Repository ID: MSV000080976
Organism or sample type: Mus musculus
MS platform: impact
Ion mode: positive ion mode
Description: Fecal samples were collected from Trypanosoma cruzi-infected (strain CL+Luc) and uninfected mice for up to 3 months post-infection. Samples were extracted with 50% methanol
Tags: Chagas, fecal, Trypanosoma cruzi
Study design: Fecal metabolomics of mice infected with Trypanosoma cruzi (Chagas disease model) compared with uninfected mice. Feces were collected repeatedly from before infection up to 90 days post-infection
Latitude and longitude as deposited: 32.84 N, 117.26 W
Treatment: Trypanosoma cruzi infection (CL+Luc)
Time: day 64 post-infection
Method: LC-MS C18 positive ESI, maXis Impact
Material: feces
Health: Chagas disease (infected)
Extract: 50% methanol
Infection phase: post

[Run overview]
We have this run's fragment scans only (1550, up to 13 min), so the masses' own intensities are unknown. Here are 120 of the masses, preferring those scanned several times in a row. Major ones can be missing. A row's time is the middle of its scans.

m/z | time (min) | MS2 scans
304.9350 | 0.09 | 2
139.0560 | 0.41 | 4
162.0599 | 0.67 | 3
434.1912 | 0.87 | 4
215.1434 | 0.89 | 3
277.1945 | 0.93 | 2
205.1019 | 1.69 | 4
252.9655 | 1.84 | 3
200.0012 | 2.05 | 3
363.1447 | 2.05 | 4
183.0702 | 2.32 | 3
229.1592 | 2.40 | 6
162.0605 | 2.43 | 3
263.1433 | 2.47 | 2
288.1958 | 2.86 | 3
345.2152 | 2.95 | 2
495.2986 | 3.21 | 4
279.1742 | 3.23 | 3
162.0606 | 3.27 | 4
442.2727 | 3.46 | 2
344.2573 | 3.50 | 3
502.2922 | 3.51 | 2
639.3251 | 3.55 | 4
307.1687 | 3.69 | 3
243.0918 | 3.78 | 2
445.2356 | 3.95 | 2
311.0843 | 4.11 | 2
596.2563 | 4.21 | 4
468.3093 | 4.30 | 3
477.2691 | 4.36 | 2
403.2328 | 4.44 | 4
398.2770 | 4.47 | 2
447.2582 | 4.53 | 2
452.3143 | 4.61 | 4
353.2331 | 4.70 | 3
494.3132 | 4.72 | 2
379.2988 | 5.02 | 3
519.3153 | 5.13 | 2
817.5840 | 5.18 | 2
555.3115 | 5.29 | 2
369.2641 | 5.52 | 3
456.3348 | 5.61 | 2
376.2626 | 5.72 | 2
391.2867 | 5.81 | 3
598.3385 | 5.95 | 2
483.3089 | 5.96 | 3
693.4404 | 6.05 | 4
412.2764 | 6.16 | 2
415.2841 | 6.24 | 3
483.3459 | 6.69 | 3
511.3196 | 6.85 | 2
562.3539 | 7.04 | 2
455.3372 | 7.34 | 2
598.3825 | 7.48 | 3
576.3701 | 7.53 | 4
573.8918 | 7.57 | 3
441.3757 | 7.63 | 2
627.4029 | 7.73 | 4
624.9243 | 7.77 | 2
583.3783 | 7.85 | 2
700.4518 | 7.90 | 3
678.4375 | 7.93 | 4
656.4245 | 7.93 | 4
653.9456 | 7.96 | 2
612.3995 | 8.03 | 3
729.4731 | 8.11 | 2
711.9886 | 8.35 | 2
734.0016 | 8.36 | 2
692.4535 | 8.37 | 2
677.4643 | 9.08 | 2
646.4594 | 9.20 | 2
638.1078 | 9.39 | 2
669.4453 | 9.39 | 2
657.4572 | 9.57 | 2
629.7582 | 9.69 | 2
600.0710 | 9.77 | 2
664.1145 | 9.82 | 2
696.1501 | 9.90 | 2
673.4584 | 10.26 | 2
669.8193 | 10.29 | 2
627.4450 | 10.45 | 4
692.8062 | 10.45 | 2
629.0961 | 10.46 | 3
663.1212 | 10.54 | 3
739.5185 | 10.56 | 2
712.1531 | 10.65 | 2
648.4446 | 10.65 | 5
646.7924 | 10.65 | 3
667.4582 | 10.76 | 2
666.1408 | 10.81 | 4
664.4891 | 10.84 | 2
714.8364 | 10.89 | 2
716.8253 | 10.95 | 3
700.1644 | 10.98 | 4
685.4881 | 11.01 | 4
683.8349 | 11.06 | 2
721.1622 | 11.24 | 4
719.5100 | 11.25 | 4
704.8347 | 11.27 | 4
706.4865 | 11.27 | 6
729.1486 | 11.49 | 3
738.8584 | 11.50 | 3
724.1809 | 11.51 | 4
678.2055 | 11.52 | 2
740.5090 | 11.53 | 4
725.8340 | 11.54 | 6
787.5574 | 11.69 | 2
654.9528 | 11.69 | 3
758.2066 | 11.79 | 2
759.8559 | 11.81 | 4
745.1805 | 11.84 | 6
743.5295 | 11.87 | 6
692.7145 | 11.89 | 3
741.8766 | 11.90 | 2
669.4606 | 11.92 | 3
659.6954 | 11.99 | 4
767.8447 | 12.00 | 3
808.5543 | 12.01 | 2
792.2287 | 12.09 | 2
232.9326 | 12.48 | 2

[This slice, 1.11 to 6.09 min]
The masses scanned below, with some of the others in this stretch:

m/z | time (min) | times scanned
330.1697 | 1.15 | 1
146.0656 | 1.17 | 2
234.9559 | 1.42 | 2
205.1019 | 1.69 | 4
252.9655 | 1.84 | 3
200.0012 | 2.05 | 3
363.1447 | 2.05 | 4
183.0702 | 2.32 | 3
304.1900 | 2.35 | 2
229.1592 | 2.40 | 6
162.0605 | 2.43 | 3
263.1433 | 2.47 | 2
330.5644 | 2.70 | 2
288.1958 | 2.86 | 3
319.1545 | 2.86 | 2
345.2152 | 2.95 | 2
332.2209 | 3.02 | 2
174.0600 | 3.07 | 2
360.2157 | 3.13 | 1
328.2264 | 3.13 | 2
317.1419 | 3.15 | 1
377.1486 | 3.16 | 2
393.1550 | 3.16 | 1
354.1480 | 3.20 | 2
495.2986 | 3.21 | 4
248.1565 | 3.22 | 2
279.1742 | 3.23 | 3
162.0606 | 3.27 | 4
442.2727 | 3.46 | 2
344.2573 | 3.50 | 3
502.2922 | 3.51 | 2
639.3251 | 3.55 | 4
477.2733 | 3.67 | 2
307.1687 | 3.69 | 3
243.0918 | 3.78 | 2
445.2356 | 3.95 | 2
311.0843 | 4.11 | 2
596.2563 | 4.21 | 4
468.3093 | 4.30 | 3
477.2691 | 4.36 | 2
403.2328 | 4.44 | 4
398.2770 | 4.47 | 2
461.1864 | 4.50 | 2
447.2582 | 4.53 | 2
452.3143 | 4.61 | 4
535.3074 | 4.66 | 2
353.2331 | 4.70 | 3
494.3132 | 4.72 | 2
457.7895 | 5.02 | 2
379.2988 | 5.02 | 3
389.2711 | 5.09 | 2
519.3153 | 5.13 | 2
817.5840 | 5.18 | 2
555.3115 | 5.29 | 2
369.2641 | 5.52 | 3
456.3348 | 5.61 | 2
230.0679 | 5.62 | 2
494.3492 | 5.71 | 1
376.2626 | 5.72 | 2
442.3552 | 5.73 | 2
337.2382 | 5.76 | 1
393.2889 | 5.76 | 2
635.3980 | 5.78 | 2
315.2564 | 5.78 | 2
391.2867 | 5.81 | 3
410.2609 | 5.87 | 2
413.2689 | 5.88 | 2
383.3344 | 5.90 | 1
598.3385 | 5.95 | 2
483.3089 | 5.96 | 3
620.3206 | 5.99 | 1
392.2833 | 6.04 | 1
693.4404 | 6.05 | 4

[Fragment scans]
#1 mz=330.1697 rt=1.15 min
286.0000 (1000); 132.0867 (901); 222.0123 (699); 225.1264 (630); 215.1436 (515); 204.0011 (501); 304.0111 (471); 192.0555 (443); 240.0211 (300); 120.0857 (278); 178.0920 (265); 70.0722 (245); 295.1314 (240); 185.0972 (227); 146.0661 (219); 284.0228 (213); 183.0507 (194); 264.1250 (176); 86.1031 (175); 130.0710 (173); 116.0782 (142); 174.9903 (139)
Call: Mass differences fit H2O + NH3 to 295.1314.

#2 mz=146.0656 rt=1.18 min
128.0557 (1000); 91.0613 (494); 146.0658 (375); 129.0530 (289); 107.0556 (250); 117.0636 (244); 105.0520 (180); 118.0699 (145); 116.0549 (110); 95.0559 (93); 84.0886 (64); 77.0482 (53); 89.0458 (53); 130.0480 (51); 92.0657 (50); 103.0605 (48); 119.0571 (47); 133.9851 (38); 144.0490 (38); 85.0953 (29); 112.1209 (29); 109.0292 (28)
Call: Tentative composition C6H12NOS+. This scan alone may not settle the call.

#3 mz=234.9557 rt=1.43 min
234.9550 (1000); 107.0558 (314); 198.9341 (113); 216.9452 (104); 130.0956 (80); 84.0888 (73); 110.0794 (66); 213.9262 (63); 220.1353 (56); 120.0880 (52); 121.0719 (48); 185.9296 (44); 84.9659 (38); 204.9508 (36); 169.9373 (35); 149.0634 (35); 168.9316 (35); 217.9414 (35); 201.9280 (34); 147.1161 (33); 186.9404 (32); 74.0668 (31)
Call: Likely inorganic or metal-containing ion. This scan alone may not settle the call.

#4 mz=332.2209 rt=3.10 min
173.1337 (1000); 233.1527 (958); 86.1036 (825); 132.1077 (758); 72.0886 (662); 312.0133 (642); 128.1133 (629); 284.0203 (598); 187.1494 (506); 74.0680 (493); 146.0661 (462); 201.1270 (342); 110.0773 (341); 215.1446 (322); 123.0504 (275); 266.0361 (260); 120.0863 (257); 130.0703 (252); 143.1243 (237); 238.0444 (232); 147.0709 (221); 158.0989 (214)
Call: Ion C15H30N3O5+, likely [M+H]+ of C15H29N3O5; structure open. Some main peaks are unassigned, so the spectrum may be mixed.

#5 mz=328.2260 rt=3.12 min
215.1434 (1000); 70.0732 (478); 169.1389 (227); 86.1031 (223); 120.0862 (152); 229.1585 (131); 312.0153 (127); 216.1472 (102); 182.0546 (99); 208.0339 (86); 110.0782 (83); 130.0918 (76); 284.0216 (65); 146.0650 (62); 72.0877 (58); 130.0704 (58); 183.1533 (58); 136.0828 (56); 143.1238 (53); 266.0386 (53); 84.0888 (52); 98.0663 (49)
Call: Tentative composition C16H30N3O4+. This scan alone may not settle the call.

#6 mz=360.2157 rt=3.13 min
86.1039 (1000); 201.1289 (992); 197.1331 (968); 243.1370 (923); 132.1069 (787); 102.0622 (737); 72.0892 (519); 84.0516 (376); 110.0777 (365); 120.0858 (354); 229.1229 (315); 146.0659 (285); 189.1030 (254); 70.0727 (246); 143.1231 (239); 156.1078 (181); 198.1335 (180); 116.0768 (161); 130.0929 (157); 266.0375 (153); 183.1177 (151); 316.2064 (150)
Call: Ion C16H30N3O6+, likely [M+H]+ of C16H29N3O6; structure open.

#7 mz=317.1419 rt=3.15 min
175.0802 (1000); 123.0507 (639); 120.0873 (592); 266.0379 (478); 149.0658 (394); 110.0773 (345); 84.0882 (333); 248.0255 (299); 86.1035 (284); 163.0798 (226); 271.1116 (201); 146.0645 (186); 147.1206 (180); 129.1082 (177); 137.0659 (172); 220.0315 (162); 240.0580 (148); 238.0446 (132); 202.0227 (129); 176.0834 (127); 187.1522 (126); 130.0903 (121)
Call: Tentative composition C18H21O5+. This scan alone may not settle the call. Some main peaks are unassigned, so the spectrum may be mixed.

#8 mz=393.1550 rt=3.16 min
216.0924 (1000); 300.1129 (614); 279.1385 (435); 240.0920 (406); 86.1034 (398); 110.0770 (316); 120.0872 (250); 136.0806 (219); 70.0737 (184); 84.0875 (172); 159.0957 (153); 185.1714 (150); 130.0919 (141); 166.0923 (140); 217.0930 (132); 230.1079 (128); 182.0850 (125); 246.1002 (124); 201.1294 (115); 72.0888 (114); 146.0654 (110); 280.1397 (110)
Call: Ion C16H21N6O6+, likely [M+H]+ of C16H20N6O6; structure open. This scan alone may not settle the call.
Peak assignments: 279.1385 C15H15N6+; 300.1129 C14H14N5O3+ (loss of C2H7NO3)
Chance of each structure for C16H20N6O6 [M+H]+: 39% COC(=O)NC(C(=O)OC)C(O)Cc1c(C)nc2n(C)c3nc[nH]c3c(=O)n12; 61% something else

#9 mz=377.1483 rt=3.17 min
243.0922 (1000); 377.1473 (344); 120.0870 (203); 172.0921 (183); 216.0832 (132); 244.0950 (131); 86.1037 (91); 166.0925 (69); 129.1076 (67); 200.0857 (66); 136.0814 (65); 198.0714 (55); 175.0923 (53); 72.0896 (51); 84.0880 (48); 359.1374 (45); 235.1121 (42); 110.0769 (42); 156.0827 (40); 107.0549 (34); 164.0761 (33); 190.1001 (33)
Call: Tentatively Riboflavin, Cc1cc2nc3c(=O)[nH]c(=O)nc-3n(CC(O)C(O)C(O)CO)c2cc1C (C17H20N4O6, [M+H]+). Likely class: Pteridines and derivatives. This scan alone may not settle the call.
Peak assignments: 156.0827 C11H10N+; 198.0714 C4H12N3O6+; 216.0832 C16H10N+; 359.1374 C17H19N4O5+ (loss of H2O); 377.1473 C17H21N4O6+ precursor
Chance of each structure for C17H20N4O6 [M+H]+: 54% Riboflavin, Cc1cc2nc3c(=O)[nH]c(=O)nc-3n(CC(O)C(O)C(O)CO)c2cc1C; 7% Cc1ccc2c(nc3c(=O)[nH]c(=O)nc-3n2CC(O)C(O)C(O)CO)c1C; 39% something else

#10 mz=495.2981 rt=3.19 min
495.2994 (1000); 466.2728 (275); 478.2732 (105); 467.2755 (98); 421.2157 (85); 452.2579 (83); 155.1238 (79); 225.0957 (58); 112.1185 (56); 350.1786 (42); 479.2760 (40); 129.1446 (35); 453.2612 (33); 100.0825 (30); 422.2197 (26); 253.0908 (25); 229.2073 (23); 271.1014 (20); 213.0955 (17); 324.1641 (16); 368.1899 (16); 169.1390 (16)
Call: Ion C28H39N4O4+, likely [M+H]+ of C28H38N4O4; structure open. Likely class: Macrolactams.
Peak assignments: 324.1641 C20H22NO3+; 350.1786 C22H24NO3+; 368.1899 C22H26NO4+; 421.2157 C25H29N2O4+ (loss of C3H10N2); 452.2579 C26H34N3O4+ (loss of C2H5N); 466.2728 C27H36N3O4+ (loss of CH3N); 478.2732 C28H36N3O4+ (loss of NH3); 495.2994 C28H39N4O4+ precursor
Chance of each structure for C28H38N4O4 [M+H]+: 17% O=C1CC2NCCCNCCCCN(CCCN1)C(=O)CCc1ccc(O)c(c1)Oc1ccc2cc1 (in silico); 83% something else

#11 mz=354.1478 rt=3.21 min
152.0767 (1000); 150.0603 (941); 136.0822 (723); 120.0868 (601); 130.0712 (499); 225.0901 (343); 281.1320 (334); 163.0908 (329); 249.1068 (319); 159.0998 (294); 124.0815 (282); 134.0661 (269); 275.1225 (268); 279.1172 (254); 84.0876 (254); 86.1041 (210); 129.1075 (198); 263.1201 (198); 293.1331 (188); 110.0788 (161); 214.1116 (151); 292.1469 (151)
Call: Tentative composition C19H20N3O4+. Some main peaks are unassigned, so the spectrum may be mixed.

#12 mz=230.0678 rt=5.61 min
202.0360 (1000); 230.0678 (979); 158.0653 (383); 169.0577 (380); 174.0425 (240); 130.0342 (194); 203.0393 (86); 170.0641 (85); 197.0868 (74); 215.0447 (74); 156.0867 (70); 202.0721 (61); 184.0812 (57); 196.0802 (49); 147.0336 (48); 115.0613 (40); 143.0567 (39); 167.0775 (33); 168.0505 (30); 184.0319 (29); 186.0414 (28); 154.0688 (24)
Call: Mass differences fit C2H4 to 202.0360. Candidate ion formulas, none certain: C10H16NOS2+ 0.75. If right, neutral C10H15NOS2, [M+H]+. Under C10H16NOS2+: assigned product ions: 202.0721 C9H16NS2+, 202.0360 C8H12NOS2+, 196.0802 C10H14NOS+, 184.0812 C9H14NOS+, 174.0425 C7H12NS2+, 158.0653 C7H12NOS+, 130.0342 C5H8NOS+.

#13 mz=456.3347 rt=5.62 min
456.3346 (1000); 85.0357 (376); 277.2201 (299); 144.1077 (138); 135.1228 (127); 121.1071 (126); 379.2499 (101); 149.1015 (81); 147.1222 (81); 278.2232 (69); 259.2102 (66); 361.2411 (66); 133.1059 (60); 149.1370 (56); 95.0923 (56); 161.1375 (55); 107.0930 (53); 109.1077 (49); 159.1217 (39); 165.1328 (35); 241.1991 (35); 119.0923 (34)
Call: Tentative composition C25H46NO6+.

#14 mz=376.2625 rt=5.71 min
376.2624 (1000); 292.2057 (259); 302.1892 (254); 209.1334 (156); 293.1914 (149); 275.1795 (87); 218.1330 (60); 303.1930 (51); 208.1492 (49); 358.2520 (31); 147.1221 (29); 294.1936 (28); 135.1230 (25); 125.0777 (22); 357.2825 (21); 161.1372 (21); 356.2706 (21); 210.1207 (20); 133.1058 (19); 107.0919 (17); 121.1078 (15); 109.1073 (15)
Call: Tentative composition C21H34N3O3+. This scan alone may not settle the call.
Peak assignments: 275.1795 C16H23N2O2+; 302.1892 C17H24N3O2+ (loss of C4H10O); 358.2520 C21H32N3O2+ (loss of H2O); 376.2624 C21H34N3O3+ precursor
Chance of each structure for C21H33N3O3 [M+H]+: 25% CC(C)(C)C(=O)Nc1cc(NC(=O)C(C)(C)C)cc(NC(=O)C(C)(C)C)c1; 12% 16-[(aminocarbonyl)hydrazono]stachan-18-oic acid, CC12CCC3C(CCC4C(C)(C(=O)O)CCCC34C)(CC1=NNC(N)=O)C2; 63% something else

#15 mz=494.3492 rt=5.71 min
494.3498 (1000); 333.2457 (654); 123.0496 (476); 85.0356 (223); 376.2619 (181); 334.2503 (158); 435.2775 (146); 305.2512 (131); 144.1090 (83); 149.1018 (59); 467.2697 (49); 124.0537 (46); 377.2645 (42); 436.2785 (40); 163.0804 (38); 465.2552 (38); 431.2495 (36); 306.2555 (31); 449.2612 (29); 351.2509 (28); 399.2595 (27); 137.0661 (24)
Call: Tentative composition C28H48NO6+.
Peak assignments: 305.2512 C20H33O2+; 333.2457 C21H33O3+; 435.2775 C25H39O6+ (loss of C3H9N); 494.3498 C28H48NO6+ precursor

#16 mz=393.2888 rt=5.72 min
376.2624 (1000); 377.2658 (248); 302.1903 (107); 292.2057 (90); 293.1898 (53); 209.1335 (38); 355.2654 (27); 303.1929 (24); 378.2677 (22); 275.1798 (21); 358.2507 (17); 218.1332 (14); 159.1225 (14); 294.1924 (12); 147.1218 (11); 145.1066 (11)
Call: Tentatively CC(C)(C)C(=O)Nc1cc(NC(=O)C(C)(C)C)cc(NC(=O)C(C)(C)C)c1 (C21H33N3O3, [M+NH4]+). Likely class: Benzene and substituted derivatives.
Peak assignments: 292.2057 C16H26N3O2+; 376.2624 C21H34N3O3+ (loss of NH3)
Chance of each structure for C21H33N3O3 [M+NH4]+: 67% CC(C)(C)C(=O)Nc1cc(NC(=O)C(C)(C)C)cc(NC(=O)C(C)(C)C)c1; 5% N-[3,5-bis(2-methylbutanoylamino)phenyl]-2-methylbutanamide, CCC(C)C(=O)Nc1cc(NC(=O)C(C)CC)cc(NC(=O)C(C)CC)c1; 28% something else

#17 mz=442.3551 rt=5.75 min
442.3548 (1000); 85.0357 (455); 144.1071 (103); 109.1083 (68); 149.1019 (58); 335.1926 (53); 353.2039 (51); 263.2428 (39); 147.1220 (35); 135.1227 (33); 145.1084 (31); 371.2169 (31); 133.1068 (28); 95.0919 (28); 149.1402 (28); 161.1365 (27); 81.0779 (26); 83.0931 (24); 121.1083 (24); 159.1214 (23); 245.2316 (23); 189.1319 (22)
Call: Tentative composition C25H48NO5+. This scan alone may not settle the call.

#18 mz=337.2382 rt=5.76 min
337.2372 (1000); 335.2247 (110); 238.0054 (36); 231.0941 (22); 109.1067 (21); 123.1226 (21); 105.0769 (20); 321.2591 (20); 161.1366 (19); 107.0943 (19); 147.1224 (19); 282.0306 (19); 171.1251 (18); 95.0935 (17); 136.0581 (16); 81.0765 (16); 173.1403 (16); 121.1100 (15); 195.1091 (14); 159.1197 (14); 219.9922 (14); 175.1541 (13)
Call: Tentative composition C20H33O4+. This scan alone may not settle the call.

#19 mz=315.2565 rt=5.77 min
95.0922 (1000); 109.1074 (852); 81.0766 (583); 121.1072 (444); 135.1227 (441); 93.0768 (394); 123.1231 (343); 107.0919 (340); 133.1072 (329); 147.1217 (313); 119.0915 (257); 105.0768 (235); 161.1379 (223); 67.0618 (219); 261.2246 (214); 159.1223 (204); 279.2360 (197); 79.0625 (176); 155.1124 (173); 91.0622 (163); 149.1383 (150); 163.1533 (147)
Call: Ion C18H35O4+, likely [M+H]+ of C18H34O4; structure open. Some main peaks are unassigned, so the spectrum may be mixed.

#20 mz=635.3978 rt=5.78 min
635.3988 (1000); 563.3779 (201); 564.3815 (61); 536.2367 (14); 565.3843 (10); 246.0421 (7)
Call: Ion C30H60NaO12+, likely [M+Na]+ of C30H60O12; structure open. This ion alone may not settle the call.

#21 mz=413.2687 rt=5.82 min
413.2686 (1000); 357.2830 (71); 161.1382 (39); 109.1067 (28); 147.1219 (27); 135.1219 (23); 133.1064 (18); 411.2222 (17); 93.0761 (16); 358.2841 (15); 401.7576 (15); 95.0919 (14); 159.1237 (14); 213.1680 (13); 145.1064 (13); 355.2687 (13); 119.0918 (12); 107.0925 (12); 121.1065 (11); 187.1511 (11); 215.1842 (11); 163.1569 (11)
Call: Tentative composition C24H38NaO4+.

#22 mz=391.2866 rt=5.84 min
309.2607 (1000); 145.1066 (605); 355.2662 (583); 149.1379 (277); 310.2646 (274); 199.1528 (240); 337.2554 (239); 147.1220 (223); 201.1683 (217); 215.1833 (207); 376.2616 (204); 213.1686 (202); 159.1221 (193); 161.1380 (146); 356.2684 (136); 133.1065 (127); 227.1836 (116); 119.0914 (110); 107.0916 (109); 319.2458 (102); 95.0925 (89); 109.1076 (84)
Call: Composition C24H39O4+; not identified further. This scan alone may not settle the call. Some main peaks are unassigned, so the spectrum may be mixed.

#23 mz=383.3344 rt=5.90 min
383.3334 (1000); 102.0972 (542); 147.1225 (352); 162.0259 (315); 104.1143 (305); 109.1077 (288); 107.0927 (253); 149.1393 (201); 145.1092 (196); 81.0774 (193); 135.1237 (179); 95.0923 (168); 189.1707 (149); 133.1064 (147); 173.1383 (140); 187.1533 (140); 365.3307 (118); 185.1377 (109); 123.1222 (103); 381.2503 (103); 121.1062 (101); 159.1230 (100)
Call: Tentative composition C27H43O+. This scan alone may not settle the call.

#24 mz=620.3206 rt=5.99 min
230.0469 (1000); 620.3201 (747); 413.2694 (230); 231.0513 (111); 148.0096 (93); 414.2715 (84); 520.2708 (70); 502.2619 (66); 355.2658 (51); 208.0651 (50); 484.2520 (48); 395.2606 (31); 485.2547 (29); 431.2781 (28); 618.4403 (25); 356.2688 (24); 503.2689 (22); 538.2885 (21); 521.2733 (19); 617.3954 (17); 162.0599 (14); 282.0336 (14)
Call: Candidate ion formulas, none certain: C29H51NO11P+ 0.14.

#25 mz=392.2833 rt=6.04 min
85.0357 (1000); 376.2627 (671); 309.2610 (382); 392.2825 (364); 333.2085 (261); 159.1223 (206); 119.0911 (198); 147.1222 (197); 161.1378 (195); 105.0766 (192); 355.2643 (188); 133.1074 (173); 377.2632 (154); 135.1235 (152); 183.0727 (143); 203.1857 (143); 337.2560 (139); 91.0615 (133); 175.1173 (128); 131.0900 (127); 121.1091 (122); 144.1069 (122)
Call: Tentative composition C23H38NO4+. This scan alone may not settle the call. Some main peaks are unassigned, so the spectrum may be mixed.

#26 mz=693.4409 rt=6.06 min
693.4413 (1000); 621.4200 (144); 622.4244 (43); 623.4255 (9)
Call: Ion C33H66NaO13+, likely [M+Na]+ of C33H66O13; structure open. This ion alone may not settle the call.

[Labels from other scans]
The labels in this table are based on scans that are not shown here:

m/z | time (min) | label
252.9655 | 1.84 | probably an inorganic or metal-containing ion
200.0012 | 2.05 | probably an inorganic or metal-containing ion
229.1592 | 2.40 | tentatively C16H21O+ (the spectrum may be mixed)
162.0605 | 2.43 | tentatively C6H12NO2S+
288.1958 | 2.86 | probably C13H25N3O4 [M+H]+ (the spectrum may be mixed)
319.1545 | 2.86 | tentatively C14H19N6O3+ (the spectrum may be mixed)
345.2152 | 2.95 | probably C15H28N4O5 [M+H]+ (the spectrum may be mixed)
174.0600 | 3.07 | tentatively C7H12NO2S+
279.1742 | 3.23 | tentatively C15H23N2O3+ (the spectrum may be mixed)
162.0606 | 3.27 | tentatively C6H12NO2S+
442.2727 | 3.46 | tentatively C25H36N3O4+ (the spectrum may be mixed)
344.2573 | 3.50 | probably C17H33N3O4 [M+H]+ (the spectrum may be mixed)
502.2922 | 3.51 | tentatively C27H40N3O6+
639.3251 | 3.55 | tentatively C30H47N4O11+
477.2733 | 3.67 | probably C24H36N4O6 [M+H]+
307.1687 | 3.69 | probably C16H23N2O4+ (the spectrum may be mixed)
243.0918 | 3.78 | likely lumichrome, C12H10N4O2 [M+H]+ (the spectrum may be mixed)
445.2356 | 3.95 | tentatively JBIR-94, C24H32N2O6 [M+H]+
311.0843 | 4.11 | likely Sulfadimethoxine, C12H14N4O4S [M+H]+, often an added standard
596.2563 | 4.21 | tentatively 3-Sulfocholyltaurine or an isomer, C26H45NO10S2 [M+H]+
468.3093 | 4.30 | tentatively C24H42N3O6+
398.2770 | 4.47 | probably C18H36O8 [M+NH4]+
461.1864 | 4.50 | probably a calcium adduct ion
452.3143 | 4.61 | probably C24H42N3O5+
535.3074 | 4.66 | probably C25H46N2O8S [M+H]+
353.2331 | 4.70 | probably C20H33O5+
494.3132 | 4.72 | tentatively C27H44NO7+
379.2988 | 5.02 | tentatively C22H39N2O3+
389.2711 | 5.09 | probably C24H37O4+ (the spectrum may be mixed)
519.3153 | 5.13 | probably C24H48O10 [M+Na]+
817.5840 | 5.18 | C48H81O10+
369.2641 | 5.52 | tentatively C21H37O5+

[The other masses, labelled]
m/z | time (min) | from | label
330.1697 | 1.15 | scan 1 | unknown
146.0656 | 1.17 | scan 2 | tentatively C6H12NOS+
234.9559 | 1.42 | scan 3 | probably an inorganic or metal-containing ion
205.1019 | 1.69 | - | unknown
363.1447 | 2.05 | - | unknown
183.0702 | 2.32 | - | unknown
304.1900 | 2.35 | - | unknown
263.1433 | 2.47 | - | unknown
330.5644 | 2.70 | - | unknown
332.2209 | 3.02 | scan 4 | probably C15H29N3O5 [M+H]+ (the spectrum may be mixed)
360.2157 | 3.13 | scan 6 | probably C16H29N3O6 [M+H]+
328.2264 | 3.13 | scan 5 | tentatively C16H30N3O4+
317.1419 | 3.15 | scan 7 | tentatively C18H21O5+ (the spectrum may be mixed)
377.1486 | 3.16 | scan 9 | tentatively Riboflavin, C17H20N4O6 [M+H]+
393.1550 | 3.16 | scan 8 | probably C16H20N6O6 [M+H]+
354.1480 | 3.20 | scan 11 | tentatively C19H20N3O4+ (the spectrum may be mixed)
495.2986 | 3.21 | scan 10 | probably C28H38N4O4 [M+H]+
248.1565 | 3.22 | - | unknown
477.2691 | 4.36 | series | probably a PEG-type polymer or detergent, in a series with steps of C2H4O
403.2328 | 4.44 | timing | probably [M+Na]+ of the molecule that gives 398.2770 (C18H36O8)
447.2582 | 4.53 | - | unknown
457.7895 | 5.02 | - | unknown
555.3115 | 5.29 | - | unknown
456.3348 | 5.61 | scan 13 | tentatively C25H46NO6+
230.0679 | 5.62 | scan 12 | unknown
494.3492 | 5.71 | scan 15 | tentatively C28H48NO6+
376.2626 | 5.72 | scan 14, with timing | probably [M+H]+ of the molecule that gives 393.2889 (C21H33N3O3), usually a lab contaminant
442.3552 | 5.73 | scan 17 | tentatively C25H48NO5+
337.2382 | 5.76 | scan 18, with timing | tentatively C20H33O4+, though it may just be [M+Na]+ of the molecule that gives 315.2564 (C18H34O4)
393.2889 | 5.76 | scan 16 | tentatively CC(C)(C)C(=O)Nc1cc(NC(=O)C(C)(C)C)cc(NC(=O)C(C)(C)C)c1, C21H33N3O3 [M+NH4]+, usually a lab contaminant
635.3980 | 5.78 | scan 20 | probably C30H60O12 [M+Na]+
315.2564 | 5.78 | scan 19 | probably C18H34O4 [M+H]+ (the spectrum may be mixed)
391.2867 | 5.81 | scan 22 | probably C24H39O4+ (the spectrum may be mixed)
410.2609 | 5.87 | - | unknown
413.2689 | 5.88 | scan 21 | tentatively C24H38NaO4+
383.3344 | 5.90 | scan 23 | tentatively C27H43O+
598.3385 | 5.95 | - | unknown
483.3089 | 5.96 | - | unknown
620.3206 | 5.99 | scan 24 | unknown
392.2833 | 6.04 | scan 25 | tentatively C23H38NO4+ (the spectrum may be mixed)
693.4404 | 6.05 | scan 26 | probably C33H66O13 [M+Na]+

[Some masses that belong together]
- At 4.47 min, 2 masses probably come from one molecule, C18H36O8: 398.2770 [M+NH4]+ and 403.2328 [M+Na]+.
- At 5.76 min, 2 masses probably come from one molecule, tentatively CC(C)(C)C(=O)Nc1cc(NC(=O)C(C)(C)C)cc(NC(=O)C(C)(C)C)c1 (C21H33N3O3), usually a lab contaminant: 393.2889 [M+NH4]+ and 376.2626 [M+H]+.